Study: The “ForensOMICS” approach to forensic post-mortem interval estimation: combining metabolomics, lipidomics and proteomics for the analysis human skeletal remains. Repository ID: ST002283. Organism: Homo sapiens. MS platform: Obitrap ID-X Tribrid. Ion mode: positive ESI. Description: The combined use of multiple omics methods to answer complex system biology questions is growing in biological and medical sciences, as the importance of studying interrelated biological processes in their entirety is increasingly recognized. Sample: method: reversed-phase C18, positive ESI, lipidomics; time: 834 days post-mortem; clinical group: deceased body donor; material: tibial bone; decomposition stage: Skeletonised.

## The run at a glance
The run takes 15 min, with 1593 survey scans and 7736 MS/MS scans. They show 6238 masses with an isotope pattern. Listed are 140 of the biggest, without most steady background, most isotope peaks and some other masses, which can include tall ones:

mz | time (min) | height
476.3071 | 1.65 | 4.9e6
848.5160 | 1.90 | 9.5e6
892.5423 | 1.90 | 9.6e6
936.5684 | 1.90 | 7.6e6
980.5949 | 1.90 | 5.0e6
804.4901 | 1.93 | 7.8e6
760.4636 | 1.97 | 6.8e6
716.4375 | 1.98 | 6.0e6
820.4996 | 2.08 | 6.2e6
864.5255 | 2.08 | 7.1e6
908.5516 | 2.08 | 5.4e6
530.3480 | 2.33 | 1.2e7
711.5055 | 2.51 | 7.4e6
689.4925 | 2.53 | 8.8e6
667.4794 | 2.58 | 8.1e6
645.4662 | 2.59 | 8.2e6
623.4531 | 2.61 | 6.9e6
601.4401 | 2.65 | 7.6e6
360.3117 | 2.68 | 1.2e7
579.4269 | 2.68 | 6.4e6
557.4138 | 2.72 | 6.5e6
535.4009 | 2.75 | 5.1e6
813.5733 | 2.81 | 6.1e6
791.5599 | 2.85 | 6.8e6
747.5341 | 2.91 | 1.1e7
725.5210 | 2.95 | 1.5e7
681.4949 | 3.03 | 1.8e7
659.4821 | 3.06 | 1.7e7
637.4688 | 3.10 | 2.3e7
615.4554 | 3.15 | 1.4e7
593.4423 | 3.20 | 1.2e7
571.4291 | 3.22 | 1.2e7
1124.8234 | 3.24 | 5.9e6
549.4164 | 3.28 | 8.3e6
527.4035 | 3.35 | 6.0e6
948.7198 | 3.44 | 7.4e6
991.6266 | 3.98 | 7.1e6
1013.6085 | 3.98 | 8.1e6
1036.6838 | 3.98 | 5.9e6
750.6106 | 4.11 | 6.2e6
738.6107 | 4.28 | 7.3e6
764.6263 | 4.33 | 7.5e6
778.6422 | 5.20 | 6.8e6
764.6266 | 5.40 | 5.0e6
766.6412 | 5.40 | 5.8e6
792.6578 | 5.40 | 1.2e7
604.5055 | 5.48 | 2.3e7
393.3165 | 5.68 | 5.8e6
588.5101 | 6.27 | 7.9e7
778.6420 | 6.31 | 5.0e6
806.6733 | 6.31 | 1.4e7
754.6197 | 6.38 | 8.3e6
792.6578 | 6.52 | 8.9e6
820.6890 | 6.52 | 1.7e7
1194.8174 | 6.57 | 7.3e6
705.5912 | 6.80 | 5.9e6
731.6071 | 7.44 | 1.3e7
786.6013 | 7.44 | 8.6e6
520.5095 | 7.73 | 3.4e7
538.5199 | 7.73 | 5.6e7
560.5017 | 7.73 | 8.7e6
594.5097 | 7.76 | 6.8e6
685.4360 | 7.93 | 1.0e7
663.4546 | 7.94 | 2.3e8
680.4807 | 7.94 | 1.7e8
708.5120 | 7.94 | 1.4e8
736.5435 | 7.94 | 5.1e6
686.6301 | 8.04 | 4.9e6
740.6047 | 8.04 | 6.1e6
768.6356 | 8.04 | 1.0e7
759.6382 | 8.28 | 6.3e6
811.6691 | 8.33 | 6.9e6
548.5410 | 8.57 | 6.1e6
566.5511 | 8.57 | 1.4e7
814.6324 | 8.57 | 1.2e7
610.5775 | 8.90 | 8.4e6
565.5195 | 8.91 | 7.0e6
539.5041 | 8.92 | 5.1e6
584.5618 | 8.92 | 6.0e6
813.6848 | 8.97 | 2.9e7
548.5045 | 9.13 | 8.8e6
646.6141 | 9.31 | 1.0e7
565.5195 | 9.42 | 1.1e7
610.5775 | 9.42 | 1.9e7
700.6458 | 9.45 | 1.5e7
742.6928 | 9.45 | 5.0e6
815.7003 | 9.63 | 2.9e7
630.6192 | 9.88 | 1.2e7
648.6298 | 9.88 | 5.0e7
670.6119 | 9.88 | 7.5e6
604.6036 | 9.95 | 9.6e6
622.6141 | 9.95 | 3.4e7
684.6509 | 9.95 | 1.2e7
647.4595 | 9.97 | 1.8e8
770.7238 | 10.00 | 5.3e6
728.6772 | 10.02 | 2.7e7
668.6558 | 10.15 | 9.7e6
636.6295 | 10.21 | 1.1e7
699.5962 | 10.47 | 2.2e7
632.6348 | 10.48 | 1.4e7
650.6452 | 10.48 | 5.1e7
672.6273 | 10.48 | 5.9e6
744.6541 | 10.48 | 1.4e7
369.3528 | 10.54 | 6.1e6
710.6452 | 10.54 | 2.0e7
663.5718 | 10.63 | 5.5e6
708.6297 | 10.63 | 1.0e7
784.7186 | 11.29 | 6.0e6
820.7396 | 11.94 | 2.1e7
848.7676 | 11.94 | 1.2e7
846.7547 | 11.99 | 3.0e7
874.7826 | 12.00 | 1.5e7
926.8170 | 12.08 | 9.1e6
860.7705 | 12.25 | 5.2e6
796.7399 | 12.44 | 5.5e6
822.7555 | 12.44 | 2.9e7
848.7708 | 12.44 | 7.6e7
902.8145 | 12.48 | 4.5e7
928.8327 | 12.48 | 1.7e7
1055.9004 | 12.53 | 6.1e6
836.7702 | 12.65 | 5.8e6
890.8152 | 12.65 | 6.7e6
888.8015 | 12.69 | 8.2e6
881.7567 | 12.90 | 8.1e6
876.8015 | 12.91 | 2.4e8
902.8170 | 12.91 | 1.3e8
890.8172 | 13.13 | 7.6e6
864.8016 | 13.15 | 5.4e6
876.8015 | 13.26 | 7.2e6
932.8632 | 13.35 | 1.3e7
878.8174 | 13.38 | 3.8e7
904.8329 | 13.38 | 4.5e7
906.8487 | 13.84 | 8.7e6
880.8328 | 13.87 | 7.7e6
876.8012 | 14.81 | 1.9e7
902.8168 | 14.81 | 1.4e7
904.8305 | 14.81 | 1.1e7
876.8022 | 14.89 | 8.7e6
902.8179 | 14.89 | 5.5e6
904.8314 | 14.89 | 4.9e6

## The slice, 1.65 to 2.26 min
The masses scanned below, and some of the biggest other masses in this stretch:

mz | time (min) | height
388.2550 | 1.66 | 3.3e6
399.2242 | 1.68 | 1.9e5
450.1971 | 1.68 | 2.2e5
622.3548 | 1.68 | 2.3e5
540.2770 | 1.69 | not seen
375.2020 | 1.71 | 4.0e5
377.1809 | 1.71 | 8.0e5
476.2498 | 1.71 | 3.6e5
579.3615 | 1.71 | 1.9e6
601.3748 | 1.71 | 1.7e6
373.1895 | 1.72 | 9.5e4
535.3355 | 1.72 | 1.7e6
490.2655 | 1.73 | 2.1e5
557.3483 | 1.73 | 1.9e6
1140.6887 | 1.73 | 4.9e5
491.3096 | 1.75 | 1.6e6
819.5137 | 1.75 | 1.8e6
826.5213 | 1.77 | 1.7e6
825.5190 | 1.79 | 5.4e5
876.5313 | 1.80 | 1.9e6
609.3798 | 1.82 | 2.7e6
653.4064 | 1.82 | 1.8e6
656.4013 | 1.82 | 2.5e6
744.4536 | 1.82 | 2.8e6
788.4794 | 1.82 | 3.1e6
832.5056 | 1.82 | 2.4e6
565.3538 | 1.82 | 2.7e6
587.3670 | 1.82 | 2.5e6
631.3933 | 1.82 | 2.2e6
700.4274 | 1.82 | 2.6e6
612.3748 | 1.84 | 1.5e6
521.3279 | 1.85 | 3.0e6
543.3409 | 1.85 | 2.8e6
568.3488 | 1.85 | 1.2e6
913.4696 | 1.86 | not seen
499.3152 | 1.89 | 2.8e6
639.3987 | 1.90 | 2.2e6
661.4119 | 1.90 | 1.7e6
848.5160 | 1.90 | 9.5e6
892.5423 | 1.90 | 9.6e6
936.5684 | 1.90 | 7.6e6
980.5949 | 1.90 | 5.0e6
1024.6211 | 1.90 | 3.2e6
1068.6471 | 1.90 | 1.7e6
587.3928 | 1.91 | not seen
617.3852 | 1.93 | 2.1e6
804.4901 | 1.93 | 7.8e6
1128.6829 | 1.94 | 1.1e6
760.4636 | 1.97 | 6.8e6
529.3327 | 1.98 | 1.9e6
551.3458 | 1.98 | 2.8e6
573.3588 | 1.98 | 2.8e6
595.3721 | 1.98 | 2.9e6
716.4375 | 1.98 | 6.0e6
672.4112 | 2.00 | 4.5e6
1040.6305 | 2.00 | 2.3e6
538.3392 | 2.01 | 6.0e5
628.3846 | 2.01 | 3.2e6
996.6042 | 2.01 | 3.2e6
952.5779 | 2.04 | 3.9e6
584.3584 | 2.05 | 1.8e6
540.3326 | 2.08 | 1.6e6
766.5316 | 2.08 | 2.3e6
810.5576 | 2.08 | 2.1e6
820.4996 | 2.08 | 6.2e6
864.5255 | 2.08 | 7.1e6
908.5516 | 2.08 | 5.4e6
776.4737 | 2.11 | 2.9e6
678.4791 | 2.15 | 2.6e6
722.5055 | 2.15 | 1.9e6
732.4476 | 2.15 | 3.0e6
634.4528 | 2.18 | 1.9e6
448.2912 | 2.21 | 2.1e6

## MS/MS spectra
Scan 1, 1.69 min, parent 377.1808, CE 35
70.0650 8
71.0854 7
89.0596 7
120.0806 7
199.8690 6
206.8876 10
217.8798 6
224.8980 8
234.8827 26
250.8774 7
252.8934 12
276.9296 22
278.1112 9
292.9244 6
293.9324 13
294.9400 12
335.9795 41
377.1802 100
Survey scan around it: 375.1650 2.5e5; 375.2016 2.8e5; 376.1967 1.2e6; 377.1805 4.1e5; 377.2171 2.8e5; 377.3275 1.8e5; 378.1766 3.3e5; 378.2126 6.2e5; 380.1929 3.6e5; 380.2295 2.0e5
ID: Ion formula probably C16H26N4NaO5+. A better scan would help confirm this. The spectrum may be mixed.

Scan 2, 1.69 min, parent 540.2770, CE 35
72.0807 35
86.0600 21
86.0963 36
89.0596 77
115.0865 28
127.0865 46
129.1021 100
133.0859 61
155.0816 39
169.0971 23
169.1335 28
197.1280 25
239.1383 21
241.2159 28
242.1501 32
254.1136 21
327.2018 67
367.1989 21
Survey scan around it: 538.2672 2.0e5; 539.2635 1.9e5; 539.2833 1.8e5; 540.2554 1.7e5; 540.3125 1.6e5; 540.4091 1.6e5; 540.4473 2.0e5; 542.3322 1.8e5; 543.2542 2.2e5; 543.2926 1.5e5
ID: Low-mass fragments fit 169.1335 C9H17N2O+, 169.0971 C8H13N2O2+, 155.0816 C7H11N2O2+, 129.1021 C6H13N2O+, 127.0865 C6H11N2O+, 115.0865 C5H11N2O+, 89.0596 C4H9O2+, 86.0963 C5H12N+, 86.0600 C4H8NO+, 72.0807 C4H10N+. Commonly read as 89.0596 (polyethylene glycol unit), 86.0963 (leucine or isoleucine immonium), though other structures fit.

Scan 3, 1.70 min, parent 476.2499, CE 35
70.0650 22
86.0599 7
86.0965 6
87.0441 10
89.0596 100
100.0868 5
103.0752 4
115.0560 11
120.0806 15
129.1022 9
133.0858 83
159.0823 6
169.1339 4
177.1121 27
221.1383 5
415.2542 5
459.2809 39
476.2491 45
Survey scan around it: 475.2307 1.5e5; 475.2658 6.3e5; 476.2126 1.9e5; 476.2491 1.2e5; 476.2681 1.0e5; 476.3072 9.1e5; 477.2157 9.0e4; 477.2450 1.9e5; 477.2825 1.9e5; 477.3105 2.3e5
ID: Ion formula probably C23H34N5O6+. The call may need more than this one scan. Confidence 0.59. The spectrum may be mixed.
Peaks: m/z 70.0650 C4H8N+ | m/z 86.0599 C4H8NO+ | m/z 86.0965 C5H12N+ | m/z 87.0441 C4H7O2+ | m/z 100.0868 C4H10N3+ | m/z 103.0752 C5H11O2+ | m/z 120.0806 C8H10N+ | m/z 129.1022 C6H13N2O+ | m/z 169.1339 C9H17N2O+ | m/z 476.2491 C23H34N5O6+ (precursor)

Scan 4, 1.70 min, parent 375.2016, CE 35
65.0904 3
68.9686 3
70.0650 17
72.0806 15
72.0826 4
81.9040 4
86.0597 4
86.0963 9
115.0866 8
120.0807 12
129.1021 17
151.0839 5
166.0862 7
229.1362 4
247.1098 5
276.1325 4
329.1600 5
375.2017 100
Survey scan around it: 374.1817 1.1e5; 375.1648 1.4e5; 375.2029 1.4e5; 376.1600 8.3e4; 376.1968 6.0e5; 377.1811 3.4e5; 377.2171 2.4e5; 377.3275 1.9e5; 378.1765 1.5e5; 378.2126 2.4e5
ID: Low-mass fragments fit 129.1021 C6H13N2O+, 120.0807 C8H10N+, 115.0866 C5H11N2O+, 86.0963 C5H12N+, 86.0597 C4H8NO+, 72.0806 C4H10N+, 70.0650 C4H8N+. Commonly read as 120.0807 (phenylalanine immonium), 86.0963 (leucine or isoleucine immonium), 70.0650 (proline immonium), though other structures fit. The spectrum may be mixed.

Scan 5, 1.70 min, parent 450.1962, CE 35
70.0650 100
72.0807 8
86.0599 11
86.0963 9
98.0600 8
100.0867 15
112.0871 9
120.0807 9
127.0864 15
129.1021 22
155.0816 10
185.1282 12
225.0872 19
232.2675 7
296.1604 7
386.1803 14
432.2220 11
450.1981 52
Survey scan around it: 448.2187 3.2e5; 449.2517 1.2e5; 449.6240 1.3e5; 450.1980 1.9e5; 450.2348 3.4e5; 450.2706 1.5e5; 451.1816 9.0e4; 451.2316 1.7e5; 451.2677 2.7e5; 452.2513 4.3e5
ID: Low-mass fragments fit 155.0816 C7H11N2O2+, 129.1021 C6H13N2O+, 127.0864 C6H11N2O+, 120.0807 C8H10N+, 112.0871 C5H10N3+, 100.0867 C4H10N3+, 98.0600 C5H8NO+, 86.0963 C5H12N+, 86.0599 C4H8NO+, 72.0807 C4H10N+, 70.0650 C4H8N+. Commonly read as 70.0650 (proline immonium), though other structures fit. The spectrum may be mixed.

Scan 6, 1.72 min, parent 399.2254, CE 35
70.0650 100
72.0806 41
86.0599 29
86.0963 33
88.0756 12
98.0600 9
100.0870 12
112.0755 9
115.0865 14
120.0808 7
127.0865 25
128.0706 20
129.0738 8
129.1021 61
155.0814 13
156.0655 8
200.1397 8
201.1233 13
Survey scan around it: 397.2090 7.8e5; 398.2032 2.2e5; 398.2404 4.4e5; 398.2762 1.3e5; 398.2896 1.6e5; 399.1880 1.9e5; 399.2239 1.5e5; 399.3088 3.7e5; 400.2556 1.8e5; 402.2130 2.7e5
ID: Low-mass fragments fit 156.0655 C7H10NO3+, 155.0814 C7H11N2O2+, 129.1021 C6H13N2O+, 128.0706 C6H10NO2+, 127.0865 C6H11N2O+, 120.0808 C8H10N+, 115.0865 C5H11N2O+, 112.0755 C6H10NO+, 100.0870 C4H10N3+, 98.0600 C5H8NO+, 88.0756 C4H10NO+, 86.0963 C5H12N+, 86.0599 C4H8NO+, 72.0806 C4H10N+, 70.0650 C4H8N+. Commonly read as 86.0963 (leucine or isoleucine immonium), 70.0650 (proline immonium), though other structures fit. The spectrum may be mixed.

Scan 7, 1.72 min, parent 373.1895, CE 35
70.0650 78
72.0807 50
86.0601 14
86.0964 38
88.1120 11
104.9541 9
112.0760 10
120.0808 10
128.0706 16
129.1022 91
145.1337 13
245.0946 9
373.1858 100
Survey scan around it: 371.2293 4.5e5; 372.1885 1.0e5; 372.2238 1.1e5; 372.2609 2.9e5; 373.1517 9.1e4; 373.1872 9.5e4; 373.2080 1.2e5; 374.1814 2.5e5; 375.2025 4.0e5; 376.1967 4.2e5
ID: Low-mass fragments fit 145.1337 C7H17N2O+, 129.1022 C6H13N2O+, 128.0706 C6H10NO2+, 120.0808 C8H10N+, 112.0760 C6H10NO+, 88.1120 C5H14N+, 86.0964 C5H12N+, 86.0601 C4H8NO+, 72.0807 C4H10N+, 70.0650 C4H8N+. Commonly read as 86.0964 (leucine or isoleucine immonium), 70.0650 (proline immonium), though other structures fit. The spectrum may be mixed.

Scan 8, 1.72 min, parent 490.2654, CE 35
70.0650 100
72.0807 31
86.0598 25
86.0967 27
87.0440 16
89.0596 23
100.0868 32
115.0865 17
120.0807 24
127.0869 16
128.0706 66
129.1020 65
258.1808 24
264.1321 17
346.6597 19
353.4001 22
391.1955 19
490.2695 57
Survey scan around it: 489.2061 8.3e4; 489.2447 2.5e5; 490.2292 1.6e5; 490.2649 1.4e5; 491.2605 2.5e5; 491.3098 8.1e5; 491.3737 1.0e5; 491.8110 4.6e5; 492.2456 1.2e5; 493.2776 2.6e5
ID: Ion formula probably C24H36N5O6+. A better scan would help confirm this. Confidence 0.73. The spectrum may be mixed.
Peaks: m/z 70.0650 C4H8N+ | m/z 72.0807 C4H10N+ | m/z 86.0598 C4H8NO+ | m/z 86.0967 C5H12N+ | m/z 87.0440 C4H7O2+ | m/z 100.0868 C4H10N3+ | m/z 115.0865 C5H11N2O+ | m/z 120.0807 C8H10N+ | m/z 127.0869 C6H11N2O+ | m/z 128.0706 C6H10NO2+ | m/z 129.1020 C6H13N2O+ | m/z 258.1808 C12H24N3O3+ | m/z 490.2695 C24H36N5O6+ (precursor)

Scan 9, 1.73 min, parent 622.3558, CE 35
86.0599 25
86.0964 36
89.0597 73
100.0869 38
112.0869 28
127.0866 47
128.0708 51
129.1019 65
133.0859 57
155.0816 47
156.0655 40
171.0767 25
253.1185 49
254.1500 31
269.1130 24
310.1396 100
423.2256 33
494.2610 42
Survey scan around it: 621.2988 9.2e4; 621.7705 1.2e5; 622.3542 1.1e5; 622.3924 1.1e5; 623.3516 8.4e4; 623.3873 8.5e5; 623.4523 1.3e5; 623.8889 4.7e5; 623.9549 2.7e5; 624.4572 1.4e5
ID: Low-mass fragments fit 171.0767 C7H11N2O3+, 156.0655 C7H10NO3+, 155.0816 C7H11N2O2+, 129.1019 C6H13N2O+, 128.0708 C6H10NO2+, 127.0866 C6H11N2O+, 112.0869 C5H10N3+, 100.0869 C4H10N3+, 89.0597 C4H9O2+, 86.0964 C5H12N+, 86.0599 C4H8NO+. Commonly read as 89.0597 (polyethylene glycol unit), 86.0964 (leucine or isoleucine immonium), though other structures fit. Tentative formulas, best first: C28H52N3O12+, score 0.50. The spectrum may be mixed.

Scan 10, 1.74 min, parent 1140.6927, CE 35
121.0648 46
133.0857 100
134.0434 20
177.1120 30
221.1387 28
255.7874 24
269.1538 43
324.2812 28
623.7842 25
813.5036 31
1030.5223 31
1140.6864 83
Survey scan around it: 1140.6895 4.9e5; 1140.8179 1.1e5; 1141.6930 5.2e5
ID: Low-mass fragments fit 121.0648 C8H9O+.

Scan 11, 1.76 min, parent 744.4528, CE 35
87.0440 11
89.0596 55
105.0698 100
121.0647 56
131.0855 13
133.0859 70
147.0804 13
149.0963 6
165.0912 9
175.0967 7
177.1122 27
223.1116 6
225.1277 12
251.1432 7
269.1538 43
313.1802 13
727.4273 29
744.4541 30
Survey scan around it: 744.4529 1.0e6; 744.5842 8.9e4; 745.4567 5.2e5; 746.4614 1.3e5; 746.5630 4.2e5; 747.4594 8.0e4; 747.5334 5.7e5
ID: Likely formula C38H62O13 ([M+NH4]+, ion C38H66NO13+). Confidence 0.89.
Peaks: m/z 87.0440 C4H7O2+ | m/z 89.0596 C4H9O2+ | m/z 105.0698 C8H9+ | m/z 121.0647 C8H9O+ | m/z 131.0855 C10H11+ | m/z 147.0804 C10H11O+ | m/z 149.0963 C10H13O+ | m/z 165.0912 C10H13O2+ | m/z 175.0967 C8H15O4+ | m/z 177.1122 C8H17O4+ | m/z 223.1116 C16H15O+ | m/z 225.1277 C16H17O+ | m/z 251.1432 C18H19O+ | m/z 269.1538 C18H21O2+ | m/z 313.1802 C20H25O3+ | m/z 727.4273 C38H63O13+ (loss of NH3) | m/z 744.4541 C38H66NO13+ (precursor)

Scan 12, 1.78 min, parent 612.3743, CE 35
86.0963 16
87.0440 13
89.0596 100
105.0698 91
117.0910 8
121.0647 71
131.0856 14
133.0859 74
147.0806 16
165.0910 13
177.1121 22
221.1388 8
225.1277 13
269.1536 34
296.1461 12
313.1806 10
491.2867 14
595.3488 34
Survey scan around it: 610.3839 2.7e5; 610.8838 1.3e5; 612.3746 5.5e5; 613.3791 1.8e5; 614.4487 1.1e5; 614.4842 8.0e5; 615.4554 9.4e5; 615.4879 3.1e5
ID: The ion is C32H54NO10+. Confidence 0.90.
Peaks: m/z 87.0440 C4H7O2+ | m/z 89.0596 C4H9O2+ | m/z 105.0698 C8H9+ | m/z 117.0910 C6H13O2+ | m/z 121.0647 C8H9O+ | m/z 131.0856 C10H11+ | m/z 147.0806 C10H11O+ | m/z 165.0910 C10H13O2+ | m/z 177.1121 C8H17O4+ | m/z 221.1388 C10H21O5+ | m/z 225.1277 C16H17O+ | m/z 269.1536 C18H21O2+ | m/z 313.1806 C20H25O3+ | m/z 491.2867 C24H43O10+ (loss of C8H11N) | m/z 595.3488 C32H51O10+ (loss of NH3)

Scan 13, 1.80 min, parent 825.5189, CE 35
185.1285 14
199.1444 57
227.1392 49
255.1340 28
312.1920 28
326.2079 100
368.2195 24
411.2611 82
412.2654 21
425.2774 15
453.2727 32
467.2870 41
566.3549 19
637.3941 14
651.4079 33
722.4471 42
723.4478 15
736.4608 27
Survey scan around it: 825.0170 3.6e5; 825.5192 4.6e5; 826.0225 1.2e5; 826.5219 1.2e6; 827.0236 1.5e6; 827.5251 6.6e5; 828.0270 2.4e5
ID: No annotation. The spectrum may be mixed.

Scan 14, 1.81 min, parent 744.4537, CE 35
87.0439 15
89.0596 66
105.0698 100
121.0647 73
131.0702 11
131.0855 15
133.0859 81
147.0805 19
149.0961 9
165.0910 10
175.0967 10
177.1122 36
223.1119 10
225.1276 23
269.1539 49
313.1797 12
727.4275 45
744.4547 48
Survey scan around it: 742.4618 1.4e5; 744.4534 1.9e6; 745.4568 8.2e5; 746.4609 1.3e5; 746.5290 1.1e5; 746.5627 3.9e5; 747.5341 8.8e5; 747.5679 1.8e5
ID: Likely formula C38H62O13 ([M+NH4]+, ion C38H66NO13+). Confidence 0.89.
Peaks: m/z 87.0439 C4H7O2+ | m/z 89.0596 C4H9O2+ | m/z 105.0698 C8H9+ | m/z 121.0647 C8H9O+ | m/z 131.0702 C6H11O3+ | m/z 131.0855 C10H11+ | m/z 147.0805 C10H11O+ | m/z 149.0961 C10H13O+ | m/z 165.0910 C10H13O2+ | m/z 175.0967 C8H15O4+ | m/z 177.1122 C8H17O4+ | m/z 223.1119 C16H15O+ | m/z 225.1276 C16H17O+ | m/z 269.1539 C18H21O2+ | m/z 313.1797 C20H25O3+ | m/z 727.4275 C38H63O13+ (loss of NH3) | m/z 744.4547 C38H66NO13+ (precursor)

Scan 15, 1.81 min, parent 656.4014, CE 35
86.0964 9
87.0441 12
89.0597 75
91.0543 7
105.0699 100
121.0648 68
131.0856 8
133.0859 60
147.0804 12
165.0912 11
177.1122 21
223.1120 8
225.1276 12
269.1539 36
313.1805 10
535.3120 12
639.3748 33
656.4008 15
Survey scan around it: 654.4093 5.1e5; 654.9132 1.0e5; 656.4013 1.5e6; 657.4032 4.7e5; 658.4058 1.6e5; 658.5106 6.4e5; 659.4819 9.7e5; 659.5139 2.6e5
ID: Likely formula C34H54O11 ([M+NH4]+, ion C34H58NO11+). Confidence 0.97.
Peaks: m/z 87.0441 C4H7O2+ | m/z 89.0597 C4H9O2+ | m/z 91.0543 C7H7+ | m/z 105.0699 C8H9+ | m/z 121.0648 C8H9O+ | m/z 131.0856 C10H11+ | m/z 147.0804 C10H11O+ | m/z 165.0912 C10H13O2+ | m/z 177.1122 C8H17O4+ | m/z 223.1120 C16H15O+ | m/z 225.1276 C16H17O+ | m/z 269.1539 C18H21O2+ | m/z 313.1805 C20H25O3+ | m/z 535.3120 C26H47O11+ (loss of C8H11N) | m/z 639.3748 C34H55O11+ (loss of NH3) | m/z 656.4008 C34H58NO11+ (precursor)
Chance of each structure for C34H54O11 [M+NH4]+: CC(c1ccccc1)c1ccc(OCCOCCOCCOCCOCCOCCOCCOCCOCCOCCO)cc1 (in silico): 0.08 | CC(c1ccccc1)c1ccccc1OCCOCCOCCOCCOCCOCCOCCOCCOCCOCCO (in silico): 0.03 | something else: 0.89

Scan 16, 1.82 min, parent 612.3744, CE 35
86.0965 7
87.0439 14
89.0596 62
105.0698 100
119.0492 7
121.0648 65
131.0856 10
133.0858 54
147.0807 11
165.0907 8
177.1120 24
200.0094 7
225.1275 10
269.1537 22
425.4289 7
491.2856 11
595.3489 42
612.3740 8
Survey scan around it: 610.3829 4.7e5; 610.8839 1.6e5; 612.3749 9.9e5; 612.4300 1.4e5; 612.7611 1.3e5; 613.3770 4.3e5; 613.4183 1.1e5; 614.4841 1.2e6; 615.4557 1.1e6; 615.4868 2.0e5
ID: The ion is C32H54NO10+. Confidence 0.90.
Peaks: m/z 87.0439 C4H7O2+ | m/z 89.0596 C4H9O2+ | m/z 105.0698 C8H9+ | m/z 119.0492 C8H7O+ | m/z 121.0648 C8H9O+ | m/z 131.0856 C10H11+ | m/z 147.0807 C10H11O+ | m/z 165.0907 C10H13O2+ | m/z 177.1120 C8H17O4+ | m/z 225.1275 C16H17O+ | m/z 269.1537 C18H21O2+ | m/z 491.2856 C24H43O10+ (loss of C8H11N) | m/z 595.3489 C32H51O10+ (loss of NH3) | m/z 612.3740 C32H54NO10+ (precursor)

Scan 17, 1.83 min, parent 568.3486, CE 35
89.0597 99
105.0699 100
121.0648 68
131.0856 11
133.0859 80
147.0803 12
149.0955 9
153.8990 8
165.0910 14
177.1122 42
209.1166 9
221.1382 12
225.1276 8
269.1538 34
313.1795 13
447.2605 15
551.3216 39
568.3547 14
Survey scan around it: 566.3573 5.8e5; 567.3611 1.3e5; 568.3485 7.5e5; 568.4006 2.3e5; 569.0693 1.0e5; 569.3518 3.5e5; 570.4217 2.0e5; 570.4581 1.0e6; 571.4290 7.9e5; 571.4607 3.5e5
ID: Likely formula C30H46O9 ([M+NH4]+, ion C30H50NO9+). Confidence 0.87.
Peaks: m/z 89.0597 C4H9O2+ | m/z 105.0699 C8H9+ | m/z 121.0648 C8H9O+ | m/z 131.0856 C10H11+ | m/z 147.0803 C10H11O+ | m/z 149.0955 C10H13O+ | m/z 165.0910 C10H13O2+ | m/z 177.1122 C8H17O4+ | m/z 209.1166 C12H17O3+ | m/z 221.1382 C10H21O5+ | m/z 225.1276 C16H17O+ | m/z 269.1538 C18H21O2+ | m/z 447.2605 C25H37NO6+• | m/z 551.3216 C30H47O9+ (loss of NH3)
Chance of each structure for C30H46O9 [M+NH4]+: CC(c1ccccc1)c1ccc(OCCOCCOCCOCCOCCOCCOCCOCCO)cc1 (in silico): 0.10 | something else: 0.90

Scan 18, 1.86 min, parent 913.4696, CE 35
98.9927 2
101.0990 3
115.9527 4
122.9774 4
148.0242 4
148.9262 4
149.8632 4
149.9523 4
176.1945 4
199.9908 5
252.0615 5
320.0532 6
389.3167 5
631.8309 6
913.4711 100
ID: Ion formula probably C48H74KO14+. This ion alone may not settle the call.

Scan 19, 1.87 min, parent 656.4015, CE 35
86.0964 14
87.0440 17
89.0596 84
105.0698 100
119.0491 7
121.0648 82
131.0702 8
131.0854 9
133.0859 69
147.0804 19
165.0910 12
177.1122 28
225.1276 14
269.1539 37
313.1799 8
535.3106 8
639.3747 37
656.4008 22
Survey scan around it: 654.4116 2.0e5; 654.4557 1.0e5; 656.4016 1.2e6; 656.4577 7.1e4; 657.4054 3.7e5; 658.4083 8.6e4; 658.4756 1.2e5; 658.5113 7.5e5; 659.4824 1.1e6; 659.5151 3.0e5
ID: Likely formula C34H54O11 ([M+NH4]+, ion C34H58NO11+). Confidence 0.96.
Peaks: m/z 87.0440 C4H7O2+ | m/z 89.0596 C4H9O2+ | m/z 105.0698 C8H9+ | m/z 119.0491 C8H7O+ | m/z 121.0648 C8H9O+ | m/z 131.0702 C6H11O3+ | m/z 131.0854 C10H11+ | m/z 147.0804 C10H11O+ | m/z 165.0910 C10H13O2+ | m/z 177.1122 C8H17O4+ | m/z 225.1276 C16H17O+ | m/z 269.1539 C18H21O2+ | m/z 313.1799 C20H25O3+ | m/z 535.3106 C26H47O11+ (loss of C8H11N) | m/z 639.3747 C34H55O11+ (loss of NH3) | m/z 656.4008 C34H58NO11+ (precursor)
Chance of each structure for C34H54O11 [M+NH4]+: CC(c1ccccc1)c1ccc(OCCOCCOCCOCCOCCOCCOCCOCCOCCOCCO)cc1 (in silico): 0.08 | CC(c1ccccc1)c1ccccc1OCCOCCOCCOCCOCCOCCOCCOCCOCCOCCO (in silico): 0.03 | something else: 0.89

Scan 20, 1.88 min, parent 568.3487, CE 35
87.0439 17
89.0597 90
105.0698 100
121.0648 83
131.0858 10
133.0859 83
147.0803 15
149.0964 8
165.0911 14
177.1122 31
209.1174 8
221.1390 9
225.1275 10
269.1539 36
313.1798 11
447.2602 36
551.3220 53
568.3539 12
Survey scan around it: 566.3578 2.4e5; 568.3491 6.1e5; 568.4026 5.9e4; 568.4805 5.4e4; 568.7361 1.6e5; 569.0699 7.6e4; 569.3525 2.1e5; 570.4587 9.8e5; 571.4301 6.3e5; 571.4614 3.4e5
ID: Likely formula C30H46O9 ([M+NH4]+, ion C30H50NO9+). Confidence 0.88.
Peaks: m/z 87.0439 C4H7O2+ | m/z 89.0597 C4H9O2+ | m/z 105.0698 C8H9+ | m/z 121.0648 C8H9O+ | m/z 131.0858 C10H11+ | m/z 147.0803 C10H11O+ | m/z 149.0964 C10H13O+ | m/z 165.0911 C10H13O2+ | m/z 177.1122 C8H17O4+ | m/z 209.1174 C12H17O3+ | m/z 221.1390 C10H21O5+ | m/z 225.1275 C16H17O+ | m/z 269.1539 C18H21O2+ | m/z 447.2602 C22H39O9+ (loss of C8H11N) | m/z 551.3220 C30H47O9+ (loss of NH3) | m/z 568.3539 C30H50NO9+ (precursor)
Chance of each structure for C30H46O9 [M+NH4]+: CC(c1ccccc1)c1ccc(OCCOCCOCCOCCOCCOCCOCCOCCO)cc1 (in silico): 0.10 | something else: 0.90

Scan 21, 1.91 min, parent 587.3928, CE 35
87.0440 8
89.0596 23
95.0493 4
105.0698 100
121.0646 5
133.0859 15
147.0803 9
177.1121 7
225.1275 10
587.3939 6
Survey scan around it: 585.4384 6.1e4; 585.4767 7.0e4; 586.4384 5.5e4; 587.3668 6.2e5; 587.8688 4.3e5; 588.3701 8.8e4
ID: Low-mass fragments fit 105.0698 C8H9+, 89.0596 C4H9O2+, 87.0440 C4H7O2+. Commonly read as 89.0596 (polyethylene glycol unit), though other structures fit. Tentative formulas, best first: C33H56NaO7+, score 0.30; C35H55O7+, score 0.14.

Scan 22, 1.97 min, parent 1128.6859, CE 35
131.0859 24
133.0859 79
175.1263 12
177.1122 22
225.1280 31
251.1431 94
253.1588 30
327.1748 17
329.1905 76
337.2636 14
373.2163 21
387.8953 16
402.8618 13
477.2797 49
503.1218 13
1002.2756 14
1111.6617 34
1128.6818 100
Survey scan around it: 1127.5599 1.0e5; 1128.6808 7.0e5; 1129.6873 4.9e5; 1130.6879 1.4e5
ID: Low-mass fragments fit 131.0859 C10H11+.

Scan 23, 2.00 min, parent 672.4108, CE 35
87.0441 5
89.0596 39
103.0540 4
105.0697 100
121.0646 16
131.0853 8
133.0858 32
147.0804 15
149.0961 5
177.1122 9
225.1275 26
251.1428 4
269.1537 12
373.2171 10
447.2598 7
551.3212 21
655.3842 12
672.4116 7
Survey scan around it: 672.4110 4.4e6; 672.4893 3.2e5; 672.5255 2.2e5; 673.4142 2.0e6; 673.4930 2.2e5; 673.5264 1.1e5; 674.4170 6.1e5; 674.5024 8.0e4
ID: Ion formula probably C38H58NO9+. Confidence 0.74.
Peaks: m/z 87.0441 C4H7O2+ | m/z 103.0540 C8H7+ | m/z 105.0697 C8H9+ | m/z 121.0646 C8H9O+ | m/z 131.0853 C10H11+ | m/z 147.0804 C10H11O+ | m/z 149.0961 C10H13O+ | m/z 225.1275 C16H17O+ | m/z 251.1428 C18H19O+ | m/z 269.1537 C18H21O2+ | m/z 447.2598 C22H39O9+ | m/z 551.3212 C30H47O9+ (loss of C8H11N) | m/z 655.3842 C38H55O9+ (loss of NH3) | m/z 672.4116 C38H58NO9+ (precursor)

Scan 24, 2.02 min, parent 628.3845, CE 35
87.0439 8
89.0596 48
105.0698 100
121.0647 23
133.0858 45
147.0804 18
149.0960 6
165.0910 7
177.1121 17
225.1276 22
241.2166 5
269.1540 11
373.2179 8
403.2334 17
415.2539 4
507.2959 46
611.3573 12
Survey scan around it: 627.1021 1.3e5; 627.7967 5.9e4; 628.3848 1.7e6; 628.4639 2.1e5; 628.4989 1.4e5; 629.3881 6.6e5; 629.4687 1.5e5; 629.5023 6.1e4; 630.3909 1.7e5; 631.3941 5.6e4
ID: Ion formula probably C36H54NO8+. Confidence 0.78.
Peaks: m/z 87.0439 C4H7O2+ | m/z 105.0698 C8H9+ | m/z 121.0647 C8H9O+ | m/z 147.0804 C10H11O+ | m/z 149.0960 C10H13O+ | m/z 165.0910 C10H13O2+ | m/z 225.1276 C16H17O+ | m/z 241.2166 C15H29O2+ | m/z 269.1540 C18H21O2+ | m/z 403.2334 C20H35O8+ | m/z 507.2959 C28H43O8+ (loss of C8H11N) | m/z 611.3573 C36H51O8+ (loss of NH3)

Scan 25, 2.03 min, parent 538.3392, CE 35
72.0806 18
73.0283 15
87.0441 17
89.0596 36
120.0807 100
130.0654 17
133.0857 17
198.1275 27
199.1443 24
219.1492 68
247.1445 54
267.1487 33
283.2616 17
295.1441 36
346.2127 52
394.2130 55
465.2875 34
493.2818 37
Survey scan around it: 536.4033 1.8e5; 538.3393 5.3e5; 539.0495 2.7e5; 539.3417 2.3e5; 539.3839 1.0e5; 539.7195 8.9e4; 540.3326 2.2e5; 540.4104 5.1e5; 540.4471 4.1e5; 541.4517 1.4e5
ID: Ion formula probably C30H44N5O4+. Confidence 0.76.
Peaks: m/z 72.0806 C4H10N+ | m/z 73.0283 C3H5O2+ | m/z 87.0441 C4H7O2+ | m/z 120.0807 C8H10N+ | m/z 130.0654 C9H8N+ | m/z 198.1275 C14H16N+ | m/z 199.1443 C10H19N2O2+ | m/z 219.1492 C13H19N2O+ | m/z 247.1445 C14H19N2O2+ | m/z 267.1487 C17H19N2O+ | m/z 295.1441 C18H19N2O2+ | m/z 346.2127 C19H28N3O3+ (loss of C11H16N2O) | m/z 394.2130 C23H28N3O3+ (loss of C7H16N2O) | m/z 493.2818 C28H37N4O4+ (loss of C2H7N)

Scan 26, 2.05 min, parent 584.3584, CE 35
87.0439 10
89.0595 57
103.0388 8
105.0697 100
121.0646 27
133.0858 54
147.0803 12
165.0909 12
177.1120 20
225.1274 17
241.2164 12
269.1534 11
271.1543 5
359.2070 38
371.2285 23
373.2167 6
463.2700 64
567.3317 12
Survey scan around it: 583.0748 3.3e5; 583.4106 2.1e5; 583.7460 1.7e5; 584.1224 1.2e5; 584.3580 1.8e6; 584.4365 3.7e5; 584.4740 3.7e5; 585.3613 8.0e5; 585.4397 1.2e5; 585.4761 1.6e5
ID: Level 4: C34H50NO7+.
Peaks: m/z 87.0439 C4H7O2+ | m/z 103.0388 C4H7O3+ | m/z 105.0697 C8H9+ | m/z 121.0646 C8H9O+ | m/z 147.0803 C10H11O+ | m/z 165.0909 C10H13O2+ | m/z 225.1274 C16H17O+ | m/z 241.2164 C15H29O2+ | m/z 269.1534 C18H21O2+ | m/z 271.1543 C14H23O5+ | m/z 359.2070 C18H31O7+ | m/z 463.2700 C26H39O7+ (loss of C8H11N) | m/z 567.3317 C34H47O7+ (loss of NH3)

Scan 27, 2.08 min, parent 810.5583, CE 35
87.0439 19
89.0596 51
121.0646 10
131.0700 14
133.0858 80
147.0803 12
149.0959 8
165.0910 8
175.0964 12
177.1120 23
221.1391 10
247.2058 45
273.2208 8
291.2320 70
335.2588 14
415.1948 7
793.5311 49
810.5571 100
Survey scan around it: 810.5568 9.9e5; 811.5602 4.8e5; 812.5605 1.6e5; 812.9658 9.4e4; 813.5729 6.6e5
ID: Likely formula C41H76O14 ([M+NH4]+, ion C41H80NO14+). Confidence 0.93.
Peaks: m/z 87.0439 C4H7O2+ | m/z 89.0596 C4H9O2+ | m/z 121.0646 C8H9O+ | m/z 131.0700 C6H11O3+ | m/z 147.0803 C10H11O+ | m/z 149.0959 C10H13O+ | m/z 165.0910 C10H13O2+ | m/z 175.0964 C8H15O4+ | m/z 177.1120 C8H17O4+ | m/z 221.1391 C10H21O5+ | m/z 247.2058 C17H27O+ | m/z 273.2208 C19H29O+ | m/z 291.2320 C19H31O2+ | m/z 335.2588 C21H35O3+ | m/z 415.1948 C20H31O9+ | m/z 793.5311 C41H77O14+ (loss of NH3) | m/z 810.5571 C41H80NO14+ (precursor)
Chance of each structure for C41H76O14 [M+NH4]+: CCCCCCCCCc1ccc(OCCOCCOCCOCCOCCOCCOCCOCCOCCOCCOCCOCCOCCO)cc1: 0.50 | something else: 0.50

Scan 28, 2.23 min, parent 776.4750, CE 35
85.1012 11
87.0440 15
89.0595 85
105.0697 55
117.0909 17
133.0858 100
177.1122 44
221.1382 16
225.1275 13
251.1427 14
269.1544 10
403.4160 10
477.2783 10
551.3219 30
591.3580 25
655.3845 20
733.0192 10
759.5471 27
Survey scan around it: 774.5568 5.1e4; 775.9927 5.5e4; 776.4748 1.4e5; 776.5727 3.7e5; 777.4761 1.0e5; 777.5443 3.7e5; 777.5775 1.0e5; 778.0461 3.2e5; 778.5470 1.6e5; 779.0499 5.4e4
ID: Low-mass fragments fit 117.0909 C6H13O2+, 105.0697 C8H9+, 89.0595 C4H9O2+, 87.0440 C4H7O2+, 85.1012 C6H13+. Commonly read as 89.0595 (polyethylene glycol unit), though other structures fit. The spectrum may be mixed.

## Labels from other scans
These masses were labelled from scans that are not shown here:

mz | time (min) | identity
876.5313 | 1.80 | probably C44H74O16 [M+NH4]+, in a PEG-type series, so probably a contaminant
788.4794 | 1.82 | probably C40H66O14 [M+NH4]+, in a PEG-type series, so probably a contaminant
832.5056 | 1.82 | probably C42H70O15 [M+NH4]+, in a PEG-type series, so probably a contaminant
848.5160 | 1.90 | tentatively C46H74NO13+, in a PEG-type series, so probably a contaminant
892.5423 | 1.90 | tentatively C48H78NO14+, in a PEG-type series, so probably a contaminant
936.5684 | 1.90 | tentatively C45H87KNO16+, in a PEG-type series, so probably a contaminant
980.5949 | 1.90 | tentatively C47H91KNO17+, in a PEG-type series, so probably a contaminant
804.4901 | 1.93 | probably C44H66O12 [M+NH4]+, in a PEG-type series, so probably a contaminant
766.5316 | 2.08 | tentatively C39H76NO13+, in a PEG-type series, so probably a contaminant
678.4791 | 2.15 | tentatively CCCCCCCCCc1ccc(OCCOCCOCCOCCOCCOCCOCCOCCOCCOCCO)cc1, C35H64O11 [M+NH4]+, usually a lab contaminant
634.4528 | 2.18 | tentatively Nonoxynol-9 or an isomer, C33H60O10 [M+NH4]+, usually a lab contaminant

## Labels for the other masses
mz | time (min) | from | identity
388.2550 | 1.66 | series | likely an ethoxylated polymer, in a series with steps of C2H4O
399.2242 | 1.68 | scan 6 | no label
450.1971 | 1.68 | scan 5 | no label
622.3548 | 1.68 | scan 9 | no label
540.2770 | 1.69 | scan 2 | no label
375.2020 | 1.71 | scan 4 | no label
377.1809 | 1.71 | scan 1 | tentatively C16H26N4NaO5+ (the spectrum may be mixed)
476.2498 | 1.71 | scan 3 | tentatively C23H34N5O6+ (the spectrum may be mixed)
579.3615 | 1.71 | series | likely an ethoxylated polymer, in a series with steps of C2H4O
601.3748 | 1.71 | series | likely an ethoxylated polymer, in a series with steps of C2H4O
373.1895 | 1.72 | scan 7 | no label
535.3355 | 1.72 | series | likely an ethoxylated polymer, in a series with steps of C2H4O
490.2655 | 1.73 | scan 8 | tentatively C24H36N5O6+ (the spectrum may be mixed)
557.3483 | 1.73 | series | likely an ethoxylated polymer, in a series with steps of C2H4O
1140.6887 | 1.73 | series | likely an ethoxylated polymer, in a series with steps of C2H4O
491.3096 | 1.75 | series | likely an ethoxylated polymer, in a series with steps of C2H4O
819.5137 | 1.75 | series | likely an ethoxylated polymer, in a series with steps of C2H4O
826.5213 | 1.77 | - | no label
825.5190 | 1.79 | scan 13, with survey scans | probably an isotope peak of 825.0156
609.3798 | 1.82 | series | likely an ethoxylated polymer, in a series with steps of C2H4O
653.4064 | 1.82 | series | likely an ethoxylated polymer, in a series with steps of C2H4O
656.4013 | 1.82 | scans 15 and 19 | probably C34H54O11 [M+NH4]+, in a PEG-type series, so probably a contaminant
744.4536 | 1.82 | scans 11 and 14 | probably C38H62O13 [M+NH4]+, in a PEG-type series, so probably a contaminant
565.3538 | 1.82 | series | likely an ethoxylated polymer, in a series with steps of C2H4O
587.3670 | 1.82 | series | likely an ethoxylated polymer, in a series with steps of C2H4O
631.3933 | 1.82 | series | likely an ethoxylated polymer, in a series with steps of C2H4O
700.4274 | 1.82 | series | likely an ethoxylated polymer, in a series with steps of C2H4O
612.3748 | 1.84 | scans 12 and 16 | C32H54NO10+, in a PEG-type series, so probably a contaminant
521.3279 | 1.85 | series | likely an ethoxylated polymer, in a series with steps of C2H4O
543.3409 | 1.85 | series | likely an ethoxylated polymer, in a series with steps of C2H4O
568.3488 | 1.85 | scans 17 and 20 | probably C30H46O9 [M+NH4]+, in a PEG-type series, so probably a contaminant
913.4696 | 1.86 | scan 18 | tentatively C48H74KO14+ (not in the survey scan, so doubtful)
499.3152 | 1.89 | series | likely an ethoxylated polymer, in a series with steps of C2H4O
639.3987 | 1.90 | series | likely an ethoxylated polymer, in a series with steps of C2H4O
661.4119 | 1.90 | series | likely an ethoxylated polymer, in a series with steps of C2H4O
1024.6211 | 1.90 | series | likely an ethoxylated polymer, in a series with steps of C2H4O
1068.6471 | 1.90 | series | likely an ethoxylated polymer, in a series with steps of C2H4O
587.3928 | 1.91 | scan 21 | no label
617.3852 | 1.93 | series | likely an ethoxylated polymer, in a series with steps of C2H4O
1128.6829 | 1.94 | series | likely an ethoxylated polymer, in a series with steps of C2H4O
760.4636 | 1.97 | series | likely an ethoxylated polymer, in a series with steps of C2H4O
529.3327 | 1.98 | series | likely an ethoxylated polymer, in a series with steps of C2H4O
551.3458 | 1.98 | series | likely an ethoxylated polymer, in a series with steps of C2H4O
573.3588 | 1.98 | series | likely an ethoxylated polymer, in a series with steps of C2H4O
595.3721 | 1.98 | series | likely an ethoxylated polymer, in a series with steps of C2H4O
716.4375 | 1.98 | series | likely an ethoxylated polymer, in a series with steps of C2H4O
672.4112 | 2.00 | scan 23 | tentatively C38H58NO9+, in a PEG-type series, so probably a contaminant
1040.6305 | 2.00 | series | likely an ethoxylated polymer, in a series with steps of C2H4O
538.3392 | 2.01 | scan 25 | tentatively C30H44N5O4+
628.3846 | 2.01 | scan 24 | tentatively C36H54NO8+, in a PEG-type series, so probably a contaminant
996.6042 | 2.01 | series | likely an ethoxylated polymer, in a series with steps of C2H4O
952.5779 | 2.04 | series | likely an ethoxylated polymer, in a series with steps of C2H4O
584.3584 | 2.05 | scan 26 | C34H50NO7+, in a PEG-type series, so probably a contaminant
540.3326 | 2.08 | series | likely an ethoxylated polymer, in a series with steps of C2H4O
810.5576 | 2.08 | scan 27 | probably C41H76O14 [M+NH4]+, in a PEG-type series, so probably a contaminant
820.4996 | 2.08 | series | likely an ethoxylated polymer, in a series with steps of C2H4O
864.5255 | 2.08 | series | likely an ethoxylated polymer, in a series with steps of C2H4O
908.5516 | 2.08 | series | likely an ethoxylated polymer, in a series with steps of C2H4O
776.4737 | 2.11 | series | likely an ethoxylated polymer, in a series with steps of C2H4O
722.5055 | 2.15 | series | likely an ethoxylated polymer, in a series with steps of C2H4O
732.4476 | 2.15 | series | likely an ethoxylated polymer, in a series with steps of C2H4O
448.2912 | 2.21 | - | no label